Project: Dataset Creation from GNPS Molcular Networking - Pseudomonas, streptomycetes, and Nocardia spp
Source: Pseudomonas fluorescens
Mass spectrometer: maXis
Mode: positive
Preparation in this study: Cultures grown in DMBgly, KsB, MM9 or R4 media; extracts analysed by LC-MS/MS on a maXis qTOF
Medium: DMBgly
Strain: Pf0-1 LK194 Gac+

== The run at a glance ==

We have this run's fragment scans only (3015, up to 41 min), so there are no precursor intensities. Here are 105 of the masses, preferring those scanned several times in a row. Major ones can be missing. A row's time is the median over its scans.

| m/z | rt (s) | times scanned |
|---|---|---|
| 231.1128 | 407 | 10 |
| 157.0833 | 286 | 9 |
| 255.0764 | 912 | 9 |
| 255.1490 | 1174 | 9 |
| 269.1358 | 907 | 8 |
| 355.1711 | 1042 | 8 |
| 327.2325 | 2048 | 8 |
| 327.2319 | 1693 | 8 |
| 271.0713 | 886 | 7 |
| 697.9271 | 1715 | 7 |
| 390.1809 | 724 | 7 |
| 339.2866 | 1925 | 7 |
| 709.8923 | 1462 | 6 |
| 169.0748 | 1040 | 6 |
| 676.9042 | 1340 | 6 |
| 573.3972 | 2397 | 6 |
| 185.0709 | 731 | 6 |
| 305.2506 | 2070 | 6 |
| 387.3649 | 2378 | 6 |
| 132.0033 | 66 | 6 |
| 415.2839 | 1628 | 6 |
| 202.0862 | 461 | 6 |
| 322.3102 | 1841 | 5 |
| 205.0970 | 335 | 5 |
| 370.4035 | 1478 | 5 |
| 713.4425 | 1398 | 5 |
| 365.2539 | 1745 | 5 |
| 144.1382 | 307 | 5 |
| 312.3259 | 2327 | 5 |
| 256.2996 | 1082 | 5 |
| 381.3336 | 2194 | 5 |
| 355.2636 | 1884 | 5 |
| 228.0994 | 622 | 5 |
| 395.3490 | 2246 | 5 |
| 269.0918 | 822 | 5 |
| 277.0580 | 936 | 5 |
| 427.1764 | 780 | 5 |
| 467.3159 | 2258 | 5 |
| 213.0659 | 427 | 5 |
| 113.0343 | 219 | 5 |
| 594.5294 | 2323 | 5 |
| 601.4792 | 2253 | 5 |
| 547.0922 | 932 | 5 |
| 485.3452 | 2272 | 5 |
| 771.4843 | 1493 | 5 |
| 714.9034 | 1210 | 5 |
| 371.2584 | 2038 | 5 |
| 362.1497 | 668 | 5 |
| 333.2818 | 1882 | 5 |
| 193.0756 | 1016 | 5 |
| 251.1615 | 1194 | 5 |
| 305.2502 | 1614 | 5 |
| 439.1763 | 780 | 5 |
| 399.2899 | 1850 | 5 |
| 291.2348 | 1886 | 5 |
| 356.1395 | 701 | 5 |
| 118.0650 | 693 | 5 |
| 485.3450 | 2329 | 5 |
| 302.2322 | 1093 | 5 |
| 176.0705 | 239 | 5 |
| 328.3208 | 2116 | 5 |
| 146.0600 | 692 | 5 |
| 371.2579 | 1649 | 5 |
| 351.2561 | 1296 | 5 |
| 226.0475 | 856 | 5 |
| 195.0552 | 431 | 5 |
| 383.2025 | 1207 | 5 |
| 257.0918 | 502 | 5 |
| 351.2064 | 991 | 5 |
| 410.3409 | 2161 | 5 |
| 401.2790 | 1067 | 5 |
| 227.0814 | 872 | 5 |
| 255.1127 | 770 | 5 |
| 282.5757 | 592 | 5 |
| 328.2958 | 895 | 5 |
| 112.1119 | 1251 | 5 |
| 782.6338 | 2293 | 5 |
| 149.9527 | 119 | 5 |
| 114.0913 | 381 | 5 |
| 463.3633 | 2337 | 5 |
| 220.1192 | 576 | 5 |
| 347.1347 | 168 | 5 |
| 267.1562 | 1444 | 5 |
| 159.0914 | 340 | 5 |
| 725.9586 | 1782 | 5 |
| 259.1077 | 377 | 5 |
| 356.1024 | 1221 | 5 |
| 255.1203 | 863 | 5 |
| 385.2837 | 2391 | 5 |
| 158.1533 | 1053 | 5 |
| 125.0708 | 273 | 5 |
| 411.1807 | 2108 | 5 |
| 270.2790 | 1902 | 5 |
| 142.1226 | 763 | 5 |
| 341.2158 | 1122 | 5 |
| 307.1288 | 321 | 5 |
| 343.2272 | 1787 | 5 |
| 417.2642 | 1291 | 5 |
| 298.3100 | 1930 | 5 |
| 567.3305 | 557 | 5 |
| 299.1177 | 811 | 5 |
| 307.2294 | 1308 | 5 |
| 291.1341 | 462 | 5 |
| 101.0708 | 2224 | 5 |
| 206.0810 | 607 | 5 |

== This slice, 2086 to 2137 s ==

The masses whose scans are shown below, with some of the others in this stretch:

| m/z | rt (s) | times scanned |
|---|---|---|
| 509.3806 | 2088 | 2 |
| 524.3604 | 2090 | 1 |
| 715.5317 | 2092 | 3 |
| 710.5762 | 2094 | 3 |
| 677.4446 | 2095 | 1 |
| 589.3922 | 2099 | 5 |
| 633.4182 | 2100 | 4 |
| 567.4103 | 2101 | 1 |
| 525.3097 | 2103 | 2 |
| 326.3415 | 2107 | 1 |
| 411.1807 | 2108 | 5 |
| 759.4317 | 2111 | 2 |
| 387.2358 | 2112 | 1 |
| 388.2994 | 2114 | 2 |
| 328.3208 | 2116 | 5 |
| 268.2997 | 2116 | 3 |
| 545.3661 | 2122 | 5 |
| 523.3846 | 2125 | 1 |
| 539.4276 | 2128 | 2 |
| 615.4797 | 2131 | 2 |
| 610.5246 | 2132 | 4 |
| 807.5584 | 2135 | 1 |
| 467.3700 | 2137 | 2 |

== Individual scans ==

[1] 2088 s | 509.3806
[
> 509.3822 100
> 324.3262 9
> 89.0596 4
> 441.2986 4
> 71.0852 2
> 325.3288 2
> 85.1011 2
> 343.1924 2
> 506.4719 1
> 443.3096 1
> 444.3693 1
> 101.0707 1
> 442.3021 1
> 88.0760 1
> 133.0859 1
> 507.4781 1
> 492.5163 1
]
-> Small ions: 101.0707 C4H9N2O+, 89.0596 C4H9O2+, 88.0760 C4H10NO+, 85.1011 C6H13+, 71.0852 C5H11+. Possible markers: 89.0596 (polyethylene glycol unit). No confident formula. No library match.

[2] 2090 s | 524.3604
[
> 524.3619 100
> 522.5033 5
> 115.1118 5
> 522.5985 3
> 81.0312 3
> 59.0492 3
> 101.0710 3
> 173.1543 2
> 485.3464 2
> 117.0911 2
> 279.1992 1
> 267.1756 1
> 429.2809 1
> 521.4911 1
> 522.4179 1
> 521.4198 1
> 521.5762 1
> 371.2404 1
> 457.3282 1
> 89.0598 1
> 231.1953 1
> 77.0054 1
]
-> Small ions: 173.1543 C10H21O2+, 115.1118 C7H15O+, 101.0710 C4H9N2O+, 89.0598 C4H9O2+, 59.0492 C3H7O+. Possible markers: 89.0598 (polyethylene glycol unit). No confident formula. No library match.

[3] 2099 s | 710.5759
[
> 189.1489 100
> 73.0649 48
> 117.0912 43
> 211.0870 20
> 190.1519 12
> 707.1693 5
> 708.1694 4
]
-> Tentative composition C38H80NO10+.
Peaks:
73.0649 = C4H9O+
117.0912 = C6H13O2+
189.1489 = C10H21O3+

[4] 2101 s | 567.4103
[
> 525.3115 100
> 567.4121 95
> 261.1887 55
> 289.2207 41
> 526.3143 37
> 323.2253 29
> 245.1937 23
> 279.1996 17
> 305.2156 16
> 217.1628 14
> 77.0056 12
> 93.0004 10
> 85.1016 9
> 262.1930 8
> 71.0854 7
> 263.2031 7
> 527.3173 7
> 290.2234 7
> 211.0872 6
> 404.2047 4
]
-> Small ions: 85.1016 C6H13+, 71.0854 C5H11+. No confident formula. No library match.

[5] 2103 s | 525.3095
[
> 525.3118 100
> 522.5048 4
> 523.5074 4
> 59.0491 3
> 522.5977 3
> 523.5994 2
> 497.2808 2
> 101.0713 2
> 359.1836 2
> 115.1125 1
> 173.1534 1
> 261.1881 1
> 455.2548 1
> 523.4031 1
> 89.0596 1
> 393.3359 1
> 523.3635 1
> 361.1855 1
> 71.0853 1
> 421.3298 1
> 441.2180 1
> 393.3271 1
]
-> Mass differences fit C2H4 to 497.2808. Small ions: 115.1125 C7H15O+, 101.0713 C4H9N2O+, 89.0596 C4H9O2+, 71.0853 C5H11+, 59.0491 C3H7O+. Possible markers: 89.0596 (polyethylene glycol unit). No confident formula. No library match.

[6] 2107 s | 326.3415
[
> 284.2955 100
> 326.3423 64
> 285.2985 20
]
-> Likely formula C21H43NO ([M+H]+, ion C21H44NO+).
Candidates for C21H43NO [M+H]+, with the chance of each:
N-propan-2-yloctadecanamide, CCCCCCCCCCCCCCCCCC(=O)NC(C)C: 0.33
16-methyl-N-propan-2-ylheptadecanamide, CC(C)CCCCCCCCCCCCCCC(=O)NC(C)C: 0.03
none of these: 0.64
Peaks:
284.2955 = C18H38NO+ loss of C3H6
326.3423 = C21H44NO+ (precursor)

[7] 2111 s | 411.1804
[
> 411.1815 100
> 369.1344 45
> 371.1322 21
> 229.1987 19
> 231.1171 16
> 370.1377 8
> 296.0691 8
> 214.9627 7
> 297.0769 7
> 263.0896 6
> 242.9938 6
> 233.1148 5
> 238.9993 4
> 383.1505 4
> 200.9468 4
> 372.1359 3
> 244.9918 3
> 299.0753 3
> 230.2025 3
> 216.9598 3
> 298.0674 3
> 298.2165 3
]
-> Mass differences fit C3H6 to 369.1344, C6H12O6 to 231.1171. No confident formula. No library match.

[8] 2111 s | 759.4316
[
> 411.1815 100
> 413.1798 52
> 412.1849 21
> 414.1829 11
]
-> Tentative formulas, best first: C42H63O12+ 0.58. Top candidate: [M+H]+ of C42H62O12. If C42H63O12+: fragments: 413.1798 C20H29O9+, 411.1815 C24H27O6+. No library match.

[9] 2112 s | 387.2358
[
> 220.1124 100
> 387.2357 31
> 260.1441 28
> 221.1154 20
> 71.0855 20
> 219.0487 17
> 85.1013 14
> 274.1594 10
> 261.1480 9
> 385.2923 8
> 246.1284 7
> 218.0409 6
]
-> Small ions: 85.1013 C6H13+, 71.0855 C5H11+. No confident formula. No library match.

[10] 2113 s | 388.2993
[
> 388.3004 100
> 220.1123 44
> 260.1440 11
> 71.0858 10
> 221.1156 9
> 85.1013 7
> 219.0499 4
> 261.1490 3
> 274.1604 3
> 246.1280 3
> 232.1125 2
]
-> Likely formula C28H37N ([M+H]+, ion C28H38N+).
Peaks:
71.0858 = C5H11+
85.1013 = C6H13+
220.1123 = C16H14N+ loss of C12H24
232.1125 = C17H14N+ loss of C11H24
246.1280 = C18H16N+ loss of C10H22
260.1440 = C19H18N+ loss of C9H20
274.1604 = C20H20N+ loss of C8H18
388.3004 = C28H38N+ (precursor)

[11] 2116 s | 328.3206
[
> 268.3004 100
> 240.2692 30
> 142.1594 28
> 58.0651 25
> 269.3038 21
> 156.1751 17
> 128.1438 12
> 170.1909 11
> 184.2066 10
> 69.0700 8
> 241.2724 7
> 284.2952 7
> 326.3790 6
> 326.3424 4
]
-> Likely formula C20H41NO2 ([M+H]+, ion C20H42NO2+).
Peaks:
58.0651 = C3H8N+
69.0700 = C5H9+
128.1438 = C8H18N+
142.1594 = C9H20N+ loss of C11H22O2
156.1751 = C10H22N+ loss of C10H20O2
170.1909 = C11H24N+ loss of C9H18O2
184.2066 = C12H26N+ loss of C8H16O2
240.2692 = C16H34N+ loss of C4H8O2
268.3004 = C18H38N+ loss of C2H4O2
284.2952 = C18H38NO+ loss of C2H4O

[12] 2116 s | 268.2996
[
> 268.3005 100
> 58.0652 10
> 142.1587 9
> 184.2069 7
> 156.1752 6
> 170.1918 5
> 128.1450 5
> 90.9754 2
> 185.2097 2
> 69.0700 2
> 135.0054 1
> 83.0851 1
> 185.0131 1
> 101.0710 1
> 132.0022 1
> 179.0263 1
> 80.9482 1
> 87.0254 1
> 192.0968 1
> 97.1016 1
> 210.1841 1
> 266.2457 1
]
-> Likely formula C18H37N ([M+H]+, ion C18H38N+). This scan alone may not settle the call.
Candidates for C18H37N [M+H]+, with the chance of each:
Oleylamine, CCCCCCCCC=CCCCCCCCCN: 0.22
N,N-dimethylhexadec-7-en-1-amine, CCCCCCCCC=CCCCCCCN(C)C: 0.09
N,N-dimethylhexadec-12-en-1-amine, CCCC=CCCCCCCCCCCCN(C)C: 0.07
N,N-dimethylhexadec-10-en-1-amine, CCCCCC=CCCCCCCCCCN(C)C: 0.06
N,N-dimethylhexadec-9-en-1-amine, CCCCCCC=CCCCCCCCCN(C)C: 0.05
none of these: 0.51
Peaks:
58.0652 = C3H8N+
69.0700 = C5H9+ loss of C13H29N
83.0851 = C6H11+ loss of C12H27N
97.1016 = C7H13+ loss of C11H25N
142.1587 = C9H20N+ loss of C9H18
156.1752 = C10H22N+ loss of C8H16
184.2069 = C12H26N+ loss of C6H12
268.3005 = C18H38N+ (precursor)

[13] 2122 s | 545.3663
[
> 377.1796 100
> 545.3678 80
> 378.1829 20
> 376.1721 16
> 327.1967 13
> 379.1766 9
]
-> Tentative composition C28H58NaO4S2+.
Peaks:
327.1967 = C16H32NaO3S+
377.1796 = C16H34NaO4S2+ loss of C12H24
545.3678 = C28H58NaO4S2+ (precursor)

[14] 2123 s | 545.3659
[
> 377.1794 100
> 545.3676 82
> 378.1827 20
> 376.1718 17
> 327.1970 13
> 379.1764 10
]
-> Tentative composition C28H58NaO4S2+.
Peaks:
327.1970 = C16H32NaO3S+
377.1794 = C16H34NaO4S2+ loss of C12H24
545.3676 = C28H58NaO4S2+ (precursor)

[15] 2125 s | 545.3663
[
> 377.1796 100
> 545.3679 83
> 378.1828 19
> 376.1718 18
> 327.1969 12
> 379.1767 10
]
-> Tentative composition C28H58NaO4S2+.
Peaks:
327.1969 = C16H32NaO3S+
377.1796 = C16H34NaO4S2+ loss of C12H24
545.3679 = C28H58NaO4S2+ (precursor)

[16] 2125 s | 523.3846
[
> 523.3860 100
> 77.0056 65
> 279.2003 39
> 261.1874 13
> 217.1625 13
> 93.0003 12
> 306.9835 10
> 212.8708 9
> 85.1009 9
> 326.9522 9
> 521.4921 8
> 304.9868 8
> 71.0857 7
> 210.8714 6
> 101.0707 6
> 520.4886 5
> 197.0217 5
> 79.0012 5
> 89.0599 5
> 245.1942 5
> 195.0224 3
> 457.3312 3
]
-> Small ions: 101.0707 C4H9N2O+, 89.0599 C4H9O2+, 85.1009 C6H13+, 71.0857 C5H11+. No confident formula. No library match.

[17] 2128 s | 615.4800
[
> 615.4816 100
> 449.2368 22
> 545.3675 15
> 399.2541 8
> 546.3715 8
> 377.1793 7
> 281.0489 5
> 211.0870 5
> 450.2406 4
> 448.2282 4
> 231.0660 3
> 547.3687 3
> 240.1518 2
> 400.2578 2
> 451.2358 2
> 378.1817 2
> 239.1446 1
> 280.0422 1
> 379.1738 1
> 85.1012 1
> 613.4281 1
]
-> Ion formula C33H68NaO8+; adduct and structure open. Another ion of the same compound would help confirm this.

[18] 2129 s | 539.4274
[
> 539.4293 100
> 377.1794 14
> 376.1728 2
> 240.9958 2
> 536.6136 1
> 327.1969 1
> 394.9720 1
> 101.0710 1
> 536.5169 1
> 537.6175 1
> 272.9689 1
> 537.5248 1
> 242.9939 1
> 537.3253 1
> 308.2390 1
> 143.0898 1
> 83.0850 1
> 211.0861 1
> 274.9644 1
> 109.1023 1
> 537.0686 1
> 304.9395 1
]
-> Small ions: 101.0710 C4H9N2O+, 83.0850 C6H11+. No confident formula. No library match.

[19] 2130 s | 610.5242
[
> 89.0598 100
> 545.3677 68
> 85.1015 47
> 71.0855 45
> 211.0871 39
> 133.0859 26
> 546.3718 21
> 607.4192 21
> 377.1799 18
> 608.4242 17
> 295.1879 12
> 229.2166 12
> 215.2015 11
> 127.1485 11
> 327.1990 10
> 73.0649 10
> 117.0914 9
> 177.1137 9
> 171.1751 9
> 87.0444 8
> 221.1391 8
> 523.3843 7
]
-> Likely formula C33H68O8 ([M+NH4]+, ion C33H72NO8+). Likely class: Organooxygen compounds.
Candidates for C33H68O8 [M+NH4]+, with the chance of each:
CCCCCCCCCCOCCOCCOCCOCCOCCOCCOCCOCCCCCCCCC (in silico): 0.12
none of these: 0.88
Peaks:
71.0855 = C5H11+
73.0649 = C4H9O+
85.1015 = C6H13+
87.0444 = C4H7O2+
117.0914 = C6H13O2+
127.1485 = C9H19+
171.1751 = C11H23O+
215.2015 = C13H27O2+
229.2166 = C14H29O2+

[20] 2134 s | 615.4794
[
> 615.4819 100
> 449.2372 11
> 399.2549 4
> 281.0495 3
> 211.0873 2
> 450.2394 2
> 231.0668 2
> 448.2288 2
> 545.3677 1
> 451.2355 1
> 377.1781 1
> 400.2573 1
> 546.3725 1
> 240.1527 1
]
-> Comes out with scan 19, and together they fit one molecule, C33H68O8, as [M+NH4]+ there and [M+Na]+ here. So this ion is probably C33H68NaO8+.

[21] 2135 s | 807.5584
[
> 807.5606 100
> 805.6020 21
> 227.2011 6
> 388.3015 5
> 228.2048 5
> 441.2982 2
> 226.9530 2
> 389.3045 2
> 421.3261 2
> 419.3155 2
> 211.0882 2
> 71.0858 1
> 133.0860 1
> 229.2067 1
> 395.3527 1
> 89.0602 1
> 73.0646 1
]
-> Tentative composition C44H80NaO11+. Another ion of the same compound would help confirm this.

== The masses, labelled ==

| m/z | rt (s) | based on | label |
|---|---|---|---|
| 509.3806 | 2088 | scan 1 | no label |
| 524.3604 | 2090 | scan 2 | no label |
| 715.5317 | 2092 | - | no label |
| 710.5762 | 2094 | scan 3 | tentatively C38H80NO10+ |
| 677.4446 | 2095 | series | likely a PEG-type polymer or detergent, in a series with steps of C2H4O |
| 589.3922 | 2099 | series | likely a PEG-type polymer or detergent, in a series with steps of C2H4O |
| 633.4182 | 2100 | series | likely a PEG-type polymer or detergent, in a series with steps of C2H4O |
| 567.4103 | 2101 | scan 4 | no label |
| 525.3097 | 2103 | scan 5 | no label |
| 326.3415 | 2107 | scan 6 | probably C21H43NO [M+H]+ |
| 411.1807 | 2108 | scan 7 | no label |
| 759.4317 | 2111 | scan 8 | no label |
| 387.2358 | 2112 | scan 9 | no label |
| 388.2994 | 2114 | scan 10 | probably C28H37N [M+H]+ |
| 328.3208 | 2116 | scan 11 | probably C20H41NO2 [M+H]+ |
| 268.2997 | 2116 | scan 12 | probably C18H37N [M+H]+ |
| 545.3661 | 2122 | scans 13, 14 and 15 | tentatively C28H58NaO4S2+, in a PEG-type series, so probably a contaminant |
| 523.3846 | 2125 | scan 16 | no label |
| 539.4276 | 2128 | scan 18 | no label |
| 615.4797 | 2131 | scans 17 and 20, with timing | probably [M+Na]+ of the molecule that gives 610.5246 (C33H68O8) |
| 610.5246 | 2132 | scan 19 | probably C33H68O8 [M+NH4]+ |
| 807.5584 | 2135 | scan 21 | tentatively C44H80NaO11+ |
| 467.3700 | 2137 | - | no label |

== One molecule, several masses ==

- At 2132 s, 2 masses probably come from one molecule, C33H68O8: 610.5246 [M+NH4]+ and 615.4797 [M+Na]+.